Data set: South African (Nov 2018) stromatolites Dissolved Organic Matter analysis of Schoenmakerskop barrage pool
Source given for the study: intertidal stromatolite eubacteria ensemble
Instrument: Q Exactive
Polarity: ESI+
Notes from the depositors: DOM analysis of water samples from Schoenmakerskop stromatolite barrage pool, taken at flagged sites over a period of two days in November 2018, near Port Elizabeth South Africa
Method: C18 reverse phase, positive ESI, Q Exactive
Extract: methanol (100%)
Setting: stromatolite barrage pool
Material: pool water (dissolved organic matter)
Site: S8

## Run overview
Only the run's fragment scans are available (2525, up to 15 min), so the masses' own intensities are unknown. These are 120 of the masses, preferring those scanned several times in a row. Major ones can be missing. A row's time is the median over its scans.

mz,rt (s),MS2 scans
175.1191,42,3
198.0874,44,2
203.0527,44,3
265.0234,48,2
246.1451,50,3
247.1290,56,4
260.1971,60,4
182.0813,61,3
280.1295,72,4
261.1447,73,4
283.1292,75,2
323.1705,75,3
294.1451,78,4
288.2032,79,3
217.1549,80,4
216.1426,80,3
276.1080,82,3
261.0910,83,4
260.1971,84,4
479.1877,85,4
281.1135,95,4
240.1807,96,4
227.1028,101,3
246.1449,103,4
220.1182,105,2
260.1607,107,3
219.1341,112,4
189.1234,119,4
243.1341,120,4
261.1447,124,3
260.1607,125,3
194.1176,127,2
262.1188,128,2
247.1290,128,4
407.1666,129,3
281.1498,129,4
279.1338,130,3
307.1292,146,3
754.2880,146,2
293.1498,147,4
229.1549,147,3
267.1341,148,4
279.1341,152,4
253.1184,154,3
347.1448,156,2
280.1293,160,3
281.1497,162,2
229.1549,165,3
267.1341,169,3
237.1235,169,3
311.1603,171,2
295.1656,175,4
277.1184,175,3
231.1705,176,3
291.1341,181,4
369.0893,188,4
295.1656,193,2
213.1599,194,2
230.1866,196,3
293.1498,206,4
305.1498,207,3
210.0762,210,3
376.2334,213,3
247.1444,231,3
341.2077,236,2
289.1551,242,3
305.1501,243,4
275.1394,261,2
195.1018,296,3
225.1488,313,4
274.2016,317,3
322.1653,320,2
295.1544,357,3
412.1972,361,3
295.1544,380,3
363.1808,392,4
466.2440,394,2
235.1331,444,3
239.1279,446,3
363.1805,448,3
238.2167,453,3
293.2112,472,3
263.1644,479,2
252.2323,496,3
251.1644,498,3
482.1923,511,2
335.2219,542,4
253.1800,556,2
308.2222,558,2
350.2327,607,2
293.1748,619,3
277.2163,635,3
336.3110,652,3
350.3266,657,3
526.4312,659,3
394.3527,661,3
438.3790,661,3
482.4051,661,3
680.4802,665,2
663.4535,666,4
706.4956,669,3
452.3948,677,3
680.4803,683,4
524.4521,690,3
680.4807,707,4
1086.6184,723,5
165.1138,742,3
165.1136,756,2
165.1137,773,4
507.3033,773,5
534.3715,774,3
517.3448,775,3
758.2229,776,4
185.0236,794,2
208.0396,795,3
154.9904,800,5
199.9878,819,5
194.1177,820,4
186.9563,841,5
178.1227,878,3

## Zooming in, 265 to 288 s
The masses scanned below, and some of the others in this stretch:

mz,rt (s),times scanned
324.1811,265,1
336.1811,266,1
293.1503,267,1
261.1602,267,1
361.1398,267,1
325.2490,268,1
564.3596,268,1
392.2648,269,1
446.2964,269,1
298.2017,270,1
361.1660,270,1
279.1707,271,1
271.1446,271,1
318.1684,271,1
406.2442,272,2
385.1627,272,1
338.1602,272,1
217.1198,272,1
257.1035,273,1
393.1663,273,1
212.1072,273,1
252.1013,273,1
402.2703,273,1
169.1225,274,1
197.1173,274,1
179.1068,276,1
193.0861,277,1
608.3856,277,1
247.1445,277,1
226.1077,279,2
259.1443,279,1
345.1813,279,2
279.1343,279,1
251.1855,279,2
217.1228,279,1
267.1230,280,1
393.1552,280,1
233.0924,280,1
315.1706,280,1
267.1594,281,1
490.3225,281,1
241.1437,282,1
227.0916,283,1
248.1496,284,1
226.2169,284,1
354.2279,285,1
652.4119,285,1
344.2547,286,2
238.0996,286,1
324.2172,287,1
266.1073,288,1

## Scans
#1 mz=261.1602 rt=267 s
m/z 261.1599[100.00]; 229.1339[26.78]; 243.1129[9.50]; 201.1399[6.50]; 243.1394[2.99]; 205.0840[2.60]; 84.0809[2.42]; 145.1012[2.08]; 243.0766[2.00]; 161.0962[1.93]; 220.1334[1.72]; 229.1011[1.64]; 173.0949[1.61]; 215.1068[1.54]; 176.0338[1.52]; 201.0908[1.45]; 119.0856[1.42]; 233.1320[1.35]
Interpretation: Best ion formula, uncertain: C15H21N2O2+. This ion alone may not settle the call.
Assigned peaks: 84.0809 C5H10N+; 119.0856 C9H11+; 145.1012 C11H13+; 161.0962 C11H13O+; 201.0908 C13H13O2+ loss of C2H8N2; 215.1068 C14H15O2+ loss of CH6N2; 220.1334 C13H18NO2+ loss of C2H3N; 229.1339 C14H17N2O+ loss of CH4O; 261.1599 precursor

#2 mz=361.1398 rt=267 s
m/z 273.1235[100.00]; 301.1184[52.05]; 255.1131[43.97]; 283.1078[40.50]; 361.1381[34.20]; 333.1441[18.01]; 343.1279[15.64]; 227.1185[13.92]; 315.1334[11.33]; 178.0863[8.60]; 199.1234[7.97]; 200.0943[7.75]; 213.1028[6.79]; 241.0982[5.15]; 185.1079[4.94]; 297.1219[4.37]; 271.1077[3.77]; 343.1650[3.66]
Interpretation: Likely formula C18H20N2O6 ([M+H]+, ion C18H21N2O6+).
Assigned peaks: 178.0863 C10H12NO2+; 185.1079 C12H13N2+; 199.1234 C13H15N2+; 213.1028 C13H13N2O+; 227.1185 C14H15N2O+; 255.1131 C15H15N2O2+; 273.1235 C15H17N2O3+ loss of C3H4O3; 283.1078 C16H15N2O3+ loss of C2H6O3; 301.1184 C16H17N2O4+ loss of C2H4O2; 315.1334 C17H19N2O4+ loss of CH2O2; 333.1441 C17H21N2O5+ loss of CO; 343.1279 C18H19N2O5+ loss of H2O; 361.1381 precursor
Chance of each structure for C18H20N2O6 [M+H]+: CC1=C(CCC(=O)O)C(=Cc2[nH]c(C=O)c(C)c2CCC(=O)O)NC1=O (in silico) (0.09); Cc1c(-c2[nH]c(C=O)c(CCC(=O)O)c2C)[nH]c(C=O)c1CCC(=O)O (in silico) (0.03); Cc1c(C=O)[nH]c(-c2[nH]c(C=O)c(C)c2CCC(=O)O)c1CCC(=O)O (in silico) (0.03); other (0.85)

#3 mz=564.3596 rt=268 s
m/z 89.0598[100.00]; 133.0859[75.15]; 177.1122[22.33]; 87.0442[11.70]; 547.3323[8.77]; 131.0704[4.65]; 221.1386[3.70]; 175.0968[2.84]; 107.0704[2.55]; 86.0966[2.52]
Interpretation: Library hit: dodecaethylene glycol; C24H50O13; [M+NH4]+; OCCOCCOCCOCCOCCOCCOCCOCCOCCOCCOCCOCCO.
Assigned peaks: 87.0442 C4H7O2+; 89.0598 C4H9O2+; 131.0704 C6H11O3+; 175.0968 C8H15O4+; 177.1122 C8H17O4+; 221.1386 C10H21O5+; 547.3323 C24H51O13+ loss of NH3

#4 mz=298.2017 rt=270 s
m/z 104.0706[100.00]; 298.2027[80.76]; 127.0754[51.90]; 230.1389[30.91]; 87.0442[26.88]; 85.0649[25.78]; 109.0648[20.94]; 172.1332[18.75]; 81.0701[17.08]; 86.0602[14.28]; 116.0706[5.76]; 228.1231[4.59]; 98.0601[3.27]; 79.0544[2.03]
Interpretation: Composition C16H28NO4+; not identified further.
Assigned peaks: 81.0701 C6H9+; 85.0649 C5H9O+; 86.0602 C4H8NO+; 87.0442 C4H7O2+; 104.0706 C4H10NO2+; 109.0648 C7H9O+; 116.0706 C5H10NO2+; 127.0754 C7H11O2+; 172.1332 C9H18NO2+; 228.1231 C11H18NO4+ loss of C5H10; 230.1389 C11H20NO4+ loss of C5H8; 298.2027 precursor

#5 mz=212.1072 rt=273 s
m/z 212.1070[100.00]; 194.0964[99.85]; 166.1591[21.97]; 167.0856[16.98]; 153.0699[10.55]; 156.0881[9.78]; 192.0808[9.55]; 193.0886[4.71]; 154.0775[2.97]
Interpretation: Likely formula C14H13NO ([M+H]+, ion C14H14NO+).
Assigned peaks: 153.0699 C12H9+ loss of C2H5NO; 167.0856 C13H11+ loss of CH3NO; 194.0964 C14H12N+ loss of H2O; 212.1070 precursor
Chance of each structure for C14H13NO [M+H]+: 2-amino-1-(4-phenylphenyl)ethanone, NCC(=O)c1ccc(-c2ccccc2)cc1 (0.23); other (0.77)

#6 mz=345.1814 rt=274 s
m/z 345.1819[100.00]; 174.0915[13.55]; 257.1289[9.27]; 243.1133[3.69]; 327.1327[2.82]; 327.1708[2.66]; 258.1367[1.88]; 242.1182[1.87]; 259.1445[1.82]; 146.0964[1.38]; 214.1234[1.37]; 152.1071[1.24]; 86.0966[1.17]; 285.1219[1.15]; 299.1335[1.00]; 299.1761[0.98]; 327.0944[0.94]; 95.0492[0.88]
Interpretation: Likely formula C19H24N2O4 ([M+H]+, ion C19H25N2O4+).
Assigned peaks: 86.0966 C5H12N+; 95.0492 C6H7O+; 146.0964 C10H12N+; 152.1071 C9H14NO+; 174.0915 C11H12NO+; 214.1234 C14H16NO+; 242.1182 C15H16NO2+; 243.1133 C14H15N2O2+; 257.1289 C15H17N2O2+ loss of C4H8O2; 258.1367 C15H18N2O2+•; 259.1445 C15H19N2O2+ loss of C4H6O2; 299.1761 C18H23N2O2+ loss of CH2O2; 327.1708 C19H23N2O3+ loss of H2O; 345.1819 precursor

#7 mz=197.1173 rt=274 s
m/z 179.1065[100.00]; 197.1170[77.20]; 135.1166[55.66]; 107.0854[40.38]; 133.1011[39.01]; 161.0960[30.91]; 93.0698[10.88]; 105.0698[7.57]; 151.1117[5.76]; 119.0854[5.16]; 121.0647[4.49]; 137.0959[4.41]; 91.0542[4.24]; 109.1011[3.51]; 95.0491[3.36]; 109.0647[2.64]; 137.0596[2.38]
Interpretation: Neutral formula C11H16O3 ([M+H]+); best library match Loliolide, SMILES C1C(O)CC2(C)OC(=O)C=C2C1(C)C.
Assigned peaks: 91.0542 C7H7+; 93.0698 C7H9+; 95.0491 C6H7O+; 105.0698 C8H9+ loss of C3H8O3; 107.0854 C8H11+ loss of C3H6O3; 109.0647 C7H9O+ loss of C4H8O2; 109.1011 C8H13+ loss of C3H4O3; 119.0854 C9H11+ loss of C2H6O3; 121.0647 C8H9O+ loss of C3H8O2; 135.1166 C10H15+ loss of CH2O3; 137.0596 C8H9O2+ loss of C3H8O; 137.0959 C9H13O+ loss of C2H4O2; 151.1117 C10H15O+ loss of CH2O2; 161.0960 C11H13O+ loss of 2 H2O; 179.1065 C11H15O2+ loss of H2O; 197.1170 precursor

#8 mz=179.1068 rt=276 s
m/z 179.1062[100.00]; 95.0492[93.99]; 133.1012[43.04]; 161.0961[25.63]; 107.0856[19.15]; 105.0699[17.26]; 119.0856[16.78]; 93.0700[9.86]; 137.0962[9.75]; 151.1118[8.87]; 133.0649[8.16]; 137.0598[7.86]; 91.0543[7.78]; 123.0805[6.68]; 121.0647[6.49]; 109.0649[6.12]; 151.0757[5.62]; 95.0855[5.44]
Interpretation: Composition C11H15O2+; not identified further.
Assigned peaks: 91.0543 C7H7+ loss of C4H8O2; 93.0700 C7H9+ loss of C4H6O2; 95.0492 C6H7O+ loss of C5H8O; 95.0855 C7H11+ loss of C4H4O2; 105.0699 C8H9+ loss of C3H6O2; 107.0856 C8H11+ loss of C3H4O2; 109.0649 C7H9O+ loss of C4H6O; 119.0856 C9H11+ loss of C2H4O2; 121.0647 C8H9O+ loss of C3H6O; 123.0805 C8H11O+ loss of C3H4O; 133.0649 C9H9O+ loss of C2H6O; 137.0598 C8H9O2+ loss of C3H6; 137.0962 C9H13O+ loss of C2H2O; 151.0757 C9H11O2+ loss of C2H4; 151.1118 C10H15O+ loss of CO; 161.0961 C11H13O+ loss of H2O; 179.1062 precursor

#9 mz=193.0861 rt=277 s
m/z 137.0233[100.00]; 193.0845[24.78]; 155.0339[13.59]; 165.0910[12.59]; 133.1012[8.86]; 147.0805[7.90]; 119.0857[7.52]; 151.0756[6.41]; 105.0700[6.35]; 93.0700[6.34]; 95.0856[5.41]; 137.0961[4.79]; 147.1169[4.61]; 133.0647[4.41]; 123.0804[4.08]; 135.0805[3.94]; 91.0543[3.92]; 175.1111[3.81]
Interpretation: Composition C11H13O3+; not identified further.
Assigned peaks: 93.0700 C7H9+; 95.0856 C7H11+ loss of C4H2O3; 105.0700 C8H9+ loss of C3H4O3; 119.0857 C9H11+ loss of C2H2O3; 123.0804 C8H11O+ loss of C3H2O2; 133.0647 C9H9O+ loss of C2H4O2; 137.0233 C7H5O3+ loss of C4H8; 137.0961 C9H13O+ loss of C2O2; 147.0805 C10H11O+ loss of CH2O2; 151.0756 C9H11O2+ loss of C2H2O; 165.0910 C10H13O2+ loss of CO; 193.0845 precursor

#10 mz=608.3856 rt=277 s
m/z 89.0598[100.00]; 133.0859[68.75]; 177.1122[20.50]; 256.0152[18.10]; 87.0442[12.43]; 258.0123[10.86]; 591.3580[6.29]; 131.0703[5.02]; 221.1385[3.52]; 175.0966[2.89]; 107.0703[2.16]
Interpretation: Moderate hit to HO-PEG13-OH, OCCOCCOCCOCCOCCOCCOCCOCCOCCOCCOCCOCCOCCO; C26H54O14 as [M+NH4]+. The formula is firmer than the structure.
Assigned peaks: 87.0442 C4H7O2+; 89.0598 C4H9O2+; 177.1122 C8H17O4+; 221.1385 C10H21O5+

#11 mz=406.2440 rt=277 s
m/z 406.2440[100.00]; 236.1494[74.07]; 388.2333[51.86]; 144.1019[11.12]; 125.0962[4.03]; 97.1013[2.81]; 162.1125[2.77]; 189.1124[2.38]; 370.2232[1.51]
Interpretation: Likely formula C19H35NO8 ([M+H]+, ion C19H36NO8+).
Assigned peaks: 125.0962 C8H13O+; 144.1019 C7H14NO2+; 236.1494 C10H22NO5+; 388.2333 C19H34NO7+ loss of H2O; 406.2440 precursor

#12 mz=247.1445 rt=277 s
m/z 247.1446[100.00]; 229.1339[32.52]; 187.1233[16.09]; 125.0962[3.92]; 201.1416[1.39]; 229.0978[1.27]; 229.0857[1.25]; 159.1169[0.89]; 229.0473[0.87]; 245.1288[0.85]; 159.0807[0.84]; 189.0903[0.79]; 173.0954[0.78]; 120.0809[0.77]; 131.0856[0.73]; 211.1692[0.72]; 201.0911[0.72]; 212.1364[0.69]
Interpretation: Composition C14H19N2O2+; not identified further.
Assigned peaks: 125.0962 C8H13O+; 187.1233 C12H15N2+ loss of C2H4O2; 229.1339 C14H17N2O+ loss of H2O; 247.1446 precursor

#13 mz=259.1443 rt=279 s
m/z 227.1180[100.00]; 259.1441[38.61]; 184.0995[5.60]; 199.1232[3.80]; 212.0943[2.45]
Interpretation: Likely formula C15H18N2O2 ([M+H]+, ion C15H19N2O2+).
Assigned peaks: 227.1180 C14H15N2O+ loss of CH4O; 259.1441 precursor

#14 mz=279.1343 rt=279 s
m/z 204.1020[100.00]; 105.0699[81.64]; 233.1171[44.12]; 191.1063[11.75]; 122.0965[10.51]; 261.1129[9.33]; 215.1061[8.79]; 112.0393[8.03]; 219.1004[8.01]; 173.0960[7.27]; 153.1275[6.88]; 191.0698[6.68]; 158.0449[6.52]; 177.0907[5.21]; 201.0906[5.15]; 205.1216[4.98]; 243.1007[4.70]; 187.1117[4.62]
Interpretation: Likely formula C14H18N2O4 ([M+H]+, ion C14H19N2O4+).
Assigned peaks: 105.0699 C8H9+; 112.0393 C5H6NO2+; 122.0965 C8H12N+; 153.1275 C10H17O+; 158.0449 C6H8NO4+; 173.0960 C12H13O+; 177.0907 C11H13O2+; 187.1117 C13H15O+ loss of CH4N2O3; 191.0698 C11H11O3+ loss of C3H8N2O; 191.1063 C12H15O2+ loss of C2H4N2O2; 201.0906 C13H13O2+ loss of CH6N2O2; 204.1020 C12H14NO2+ loss of C2H5NO2; 205.1216 C13H17O2+ loss of CH2N2O2
Chance of each structure for C14H18N2O4 [M+H]+: 2-[[4-oxo-4-(2-phenylethylamino)butanoyl]amino]acetic acid, O=C(O)CNC(=O)CCC(=O)NCCc1ccccc1 (in silico) (0.21); other (0.79)

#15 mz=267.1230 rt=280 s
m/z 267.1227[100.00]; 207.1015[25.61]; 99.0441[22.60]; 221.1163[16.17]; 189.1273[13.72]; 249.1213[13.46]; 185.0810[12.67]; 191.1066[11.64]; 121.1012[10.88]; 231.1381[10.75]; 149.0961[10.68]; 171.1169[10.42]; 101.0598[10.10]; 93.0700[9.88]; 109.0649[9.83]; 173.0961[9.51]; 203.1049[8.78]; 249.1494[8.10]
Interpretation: Composition C14H19O5+; not identified further.
Assigned peaks: 93.0700 C7H9+; 99.0441 C5H7O2+; 101.0598 C5H9O2+; 109.0649 C7H9O+; 149.0961 C10H13O+; 171.1169 C13H15+ loss of CH4O5; 173.0961 C12H13O+ loss of C2H6O4; 185.0810 C9H13O4+ loss of C5H6O; 189.1273 C13H17O+ loss of CH2O4; 191.1066 C12H15O2+ loss of C2H4O3; 207.1015 C12H15O3+ loss of C2H4O2; 221.1163 C13H17O3+ loss of CH2O2; 267.1227 precursor

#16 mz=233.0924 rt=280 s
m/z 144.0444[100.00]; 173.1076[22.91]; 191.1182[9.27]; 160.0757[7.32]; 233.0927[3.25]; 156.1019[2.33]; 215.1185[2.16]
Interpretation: Likely formula C12H12N2O3 ([M+H]+, ion C12H13N2O3+).
Assigned peaks: 144.0444 C9H6NO+ loss of C3H7NO2; 160.0757 C10H10NO+ loss of C2H3NO2; 233.0927 precursor

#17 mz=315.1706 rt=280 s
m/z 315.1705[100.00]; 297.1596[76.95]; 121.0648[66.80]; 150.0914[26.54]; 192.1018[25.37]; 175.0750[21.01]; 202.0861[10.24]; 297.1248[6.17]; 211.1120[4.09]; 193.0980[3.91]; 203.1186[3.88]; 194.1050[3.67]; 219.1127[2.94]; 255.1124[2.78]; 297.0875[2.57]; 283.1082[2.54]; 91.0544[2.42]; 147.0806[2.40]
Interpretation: Composition C18H23N2O3+; not identified further.
Assigned peaks: 121.0648 C8H9O+; 150.0914 C9H12NO+; 175.0750 C11H11O2+; 192.1018 C11H14NO2+; 193.0980 C10H13N2O2+; 202.0861 C12H12NO2+; 203.1186 C12H15N2O+; 211.1120 C15H15O+; 297.1596 C18H21N2O2+ loss of H2O; 315.1705 precursor

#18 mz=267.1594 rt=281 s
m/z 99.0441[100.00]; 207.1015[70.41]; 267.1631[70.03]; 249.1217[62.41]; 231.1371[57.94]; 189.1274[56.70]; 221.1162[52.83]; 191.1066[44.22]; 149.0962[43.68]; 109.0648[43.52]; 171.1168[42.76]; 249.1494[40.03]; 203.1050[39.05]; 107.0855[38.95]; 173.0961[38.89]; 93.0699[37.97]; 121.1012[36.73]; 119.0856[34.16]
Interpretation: Composition C15H23O4+; not identified further.
Assigned peaks: 93.0699 C7H9+; 99.0441 C5H7O2+; 107.0855 C8H11+; 109.0648 C7H9O+; 119.0856 C9H11+; 149.0962 C10H13O+; 171.1168 C13H15+; 173.0961 C12H13O+; 189.1274 C13H17O+ loss of C2H6O3; 191.1066 C12H15O2+ loss of C3H8O2; 207.1015 C12H15O3+ loss of C3H8O; 221.1162 C13H17O3+ loss of C2H6O; 231.1371 C15H19O2+ loss of 2 H2O; 249.1494 C15H21O3+ loss of H2O
Chance of each structure: Dihydroartemisinin, CC1CCC2C(C)C(O)OC3OC4(C)CCC1C32OO4 as [M+H-H2O]+ (0.16); CC1=COC2OC3(C)CCC4C(C)CCC1C24OO3 as [M+H]+ (0.05); other (0.79)

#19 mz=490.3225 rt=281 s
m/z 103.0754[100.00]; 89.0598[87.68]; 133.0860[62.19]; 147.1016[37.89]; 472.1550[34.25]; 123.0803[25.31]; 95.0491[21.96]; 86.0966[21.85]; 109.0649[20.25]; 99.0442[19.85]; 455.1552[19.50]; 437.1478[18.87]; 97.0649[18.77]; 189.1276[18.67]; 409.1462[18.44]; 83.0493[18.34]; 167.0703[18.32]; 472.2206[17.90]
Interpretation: Composition C21H48NO11+; not identified further.
Assigned peaks: 83.0493 C5H7O+; 89.0598 C4H9O2+; 95.0491 C6H7O+; 97.0649 C6H9O+; 99.0442 C5H7O2+; 103.0754 C5H11O2+; 109.0649 C7H9O+; 123.0803 C8H11O+; 147.1016 C7H15O3+; 167.0703 C9H11O3+; 189.1276 C13H17O+

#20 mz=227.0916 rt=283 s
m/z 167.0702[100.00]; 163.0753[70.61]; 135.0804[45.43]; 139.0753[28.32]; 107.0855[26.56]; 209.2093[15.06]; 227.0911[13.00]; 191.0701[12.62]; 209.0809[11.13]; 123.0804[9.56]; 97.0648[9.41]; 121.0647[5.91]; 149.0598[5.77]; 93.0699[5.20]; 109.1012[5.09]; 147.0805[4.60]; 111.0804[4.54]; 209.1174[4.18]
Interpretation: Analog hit: Hydroxyphenyllactic acid | O=C(O)C(O)Cc1ccc(O)cc1 | [M+H]+ | delta +44.0262 | +C2H4O. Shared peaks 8, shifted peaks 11. So [M+H]+ of C11H14O5. Treat the relationship as a lead only.
Assigned peaks: 93.0699 C7H9+; 97.0648 C6H9O+; 109.1012 C8H13+; 111.0804 C7H11O+; 123.0804 C8H11O+; 135.0804 C9H11O+ loss of C2H4O4; 139.0753 C8H11O2+ loss of C3H4O3; 149.0598 C9H9O2+ loss of C2H6O3; 163.0753 C10H11O2+ loss of CH2O2 + H2O; 167.0702 C9H11O3+ loss of C2H4O2; 191.0701 C11H11O3+ loss of 2 H2O; 209.0809 C11H13O4+ loss of H2O; 227.0911 precursor

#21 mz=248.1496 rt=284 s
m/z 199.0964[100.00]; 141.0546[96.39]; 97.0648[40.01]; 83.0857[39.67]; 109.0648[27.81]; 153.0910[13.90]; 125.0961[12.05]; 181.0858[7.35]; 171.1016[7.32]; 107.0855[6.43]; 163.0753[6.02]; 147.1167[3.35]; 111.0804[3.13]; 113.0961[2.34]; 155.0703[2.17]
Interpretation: Likely formula C11H18O5 ([M+NH4]+, ion C11H22NO5+).
Assigned peaks: 83.0857 C6H11+; 97.0648 C6H9O+; 107.0855 C8H11+; 109.0648 C7H9O+; 125.0961 C8H13O+; 153.0910 C9H13O2+; 163.0753 C10H11O2+; 171.1016 C9H15O3+ loss of C2H7NO2; 181.0858 C10H13O3+; 199.0964 C10H15O4+

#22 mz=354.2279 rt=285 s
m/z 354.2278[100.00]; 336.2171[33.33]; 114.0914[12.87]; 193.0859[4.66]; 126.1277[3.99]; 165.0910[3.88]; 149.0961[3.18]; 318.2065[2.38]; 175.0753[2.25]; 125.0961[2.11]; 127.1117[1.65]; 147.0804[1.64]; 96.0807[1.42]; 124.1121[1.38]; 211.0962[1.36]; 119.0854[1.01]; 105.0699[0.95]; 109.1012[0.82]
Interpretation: Likely formula C19H31NO5 ([M+H]+, ion C19H32NO5+).
Assigned peaks: 96.0807 C6H10N+; 114.0914 C6H12NO+; 124.1121 C8H14N+; 125.0961 C8H13O+; 126.1277 C8H16N+; 127.1117 C8H15O+; 147.0804 C10H11O+; 149.0961 C10H13O+; 165.0910 C10H13O2+; 175.0753 C11H11O2+; 193.0859 C11H13O3+; 211.0962 C11H15O4+; 318.2065 C19H28NO3+ loss of 2 H2O; 336.2171 C19H30NO4+ loss of H2O; 354.2278 precursor

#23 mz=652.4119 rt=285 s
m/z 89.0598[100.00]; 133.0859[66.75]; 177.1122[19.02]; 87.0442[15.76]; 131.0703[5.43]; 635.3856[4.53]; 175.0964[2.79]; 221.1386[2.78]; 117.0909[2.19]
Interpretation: Formula C28H58O15, ion [M+NH4]+. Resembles HO-PEG14-OH (OCCOCCOCCOCCOCCOCCOCCOCCOCCOCCOCCOCCOCCOCCO) but not peak for peak; possibly an isomer.
Assigned peaks: 87.0442 C4H7O2+; 89.0598 C4H9O2+; 117.0909 C6H13O2+; 131.0703 C6H11O3+; 175.0964 C8H15O4+; 177.1122 C8H17O4+; 221.1386 C10H21O5+; 635.3856 C28H59O15+ loss of NH3

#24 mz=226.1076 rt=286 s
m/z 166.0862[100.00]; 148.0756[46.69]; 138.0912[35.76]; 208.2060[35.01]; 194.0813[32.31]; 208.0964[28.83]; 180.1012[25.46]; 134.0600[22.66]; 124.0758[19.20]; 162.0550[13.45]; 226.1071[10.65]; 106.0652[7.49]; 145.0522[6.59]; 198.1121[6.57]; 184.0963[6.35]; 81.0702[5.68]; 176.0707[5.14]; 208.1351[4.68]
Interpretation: Likely formula C11H15NO4 ([M+H]+, ion C11H16NO4+).
Assigned peaks: 81.0702 C6H9+; 106.0652 C7H8N+; 124.0758 C7H10NO+; 134.0600 C8H8NO+ loss of C3H8O3; 138.0912 C8H12NO+ loss of C3H4O3; 148.0756 C9H10NO+ loss of C2H6O3; 162.0550 C9H8NO2+; 166.0862 C9H12NO2+ loss of C2H4O2; 176.0707 C10H10NO2+; 180.1012 C10H14NO2+ loss of CH2O2; 184.0963 C9H14NO3+ loss of C2H2O; 194.0813 C10H12NO3+ loss of CH4O; 198.1121 C10H16NO3+ loss of CO; 208.0964 C11H14NO3+ loss of H2O; 226.1071 precursor

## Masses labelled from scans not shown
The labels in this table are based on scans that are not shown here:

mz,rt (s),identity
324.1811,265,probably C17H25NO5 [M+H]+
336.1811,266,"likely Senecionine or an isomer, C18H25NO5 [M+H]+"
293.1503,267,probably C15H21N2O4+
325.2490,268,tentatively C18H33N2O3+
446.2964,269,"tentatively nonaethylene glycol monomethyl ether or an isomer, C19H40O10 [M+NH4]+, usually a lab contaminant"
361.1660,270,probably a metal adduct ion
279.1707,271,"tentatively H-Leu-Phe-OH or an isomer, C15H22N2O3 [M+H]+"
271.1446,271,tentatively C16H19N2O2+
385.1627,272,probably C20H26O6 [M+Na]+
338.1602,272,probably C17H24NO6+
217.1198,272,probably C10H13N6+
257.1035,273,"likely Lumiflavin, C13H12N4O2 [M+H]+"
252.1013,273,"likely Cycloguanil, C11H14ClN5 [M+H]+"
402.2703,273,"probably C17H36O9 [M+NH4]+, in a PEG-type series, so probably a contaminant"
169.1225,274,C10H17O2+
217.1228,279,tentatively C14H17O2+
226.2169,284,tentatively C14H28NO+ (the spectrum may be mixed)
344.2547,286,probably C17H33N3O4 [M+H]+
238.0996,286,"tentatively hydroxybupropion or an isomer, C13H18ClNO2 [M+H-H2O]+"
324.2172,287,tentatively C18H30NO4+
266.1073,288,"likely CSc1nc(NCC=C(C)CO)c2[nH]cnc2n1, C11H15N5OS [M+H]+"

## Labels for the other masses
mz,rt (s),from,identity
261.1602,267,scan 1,tentatively C15H21N2O2+
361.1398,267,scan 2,probably C18H20N2O6 [M+H]+
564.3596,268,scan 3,"putatively dodecaethylene glycol, C24H50O13 [M+NH4]+, usually a lab contaminant"
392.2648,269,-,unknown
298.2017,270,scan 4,C16H28NO4+
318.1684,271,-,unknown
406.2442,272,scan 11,probably C19H35NO8 [M+H]+
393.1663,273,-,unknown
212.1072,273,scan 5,probably C14H13NO [M+H]+
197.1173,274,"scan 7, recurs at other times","putatively Loliolide, C11H16O3 [M+H]+ (perhaps background, or a peak's tail)"
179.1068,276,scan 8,C11H15O2+
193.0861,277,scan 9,C11H13O3+
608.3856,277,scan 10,"tentatively HO-PEG13-OH or an isomer, C26H54O14 [M+NH4]+, usually a lab contaminant"
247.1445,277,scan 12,C14H19N2O2+
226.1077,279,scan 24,probably C11H15NO4 [M+H]+
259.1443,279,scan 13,probably C15H18N2O2 [M+H]+
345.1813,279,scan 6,probably C19H24N2O4 [M+H]+
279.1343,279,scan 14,probably C14H18N2O4 [M+H]+
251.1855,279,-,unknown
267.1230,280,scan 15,C14H19O5+
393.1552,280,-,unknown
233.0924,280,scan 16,probably C12H12N2O3 [M+H]+
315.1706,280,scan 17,C18H23N2O3+
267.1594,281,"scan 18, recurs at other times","C15H23O4+ (perhaps background, or a peak's tail)"
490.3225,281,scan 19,"C21H48NO11+, in a PEG-type series, so probably a contaminant"
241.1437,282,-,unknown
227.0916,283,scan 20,probably C11H14O5 [M+H]+
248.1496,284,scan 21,probably C11H18O5 [M+NH4]+
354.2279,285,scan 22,probably C19H31NO5 [M+H]+
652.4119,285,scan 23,"tentatively HO-PEG14-OH or an isomer, C28H58O15 [M+NH4]+, usually a lab contaminant"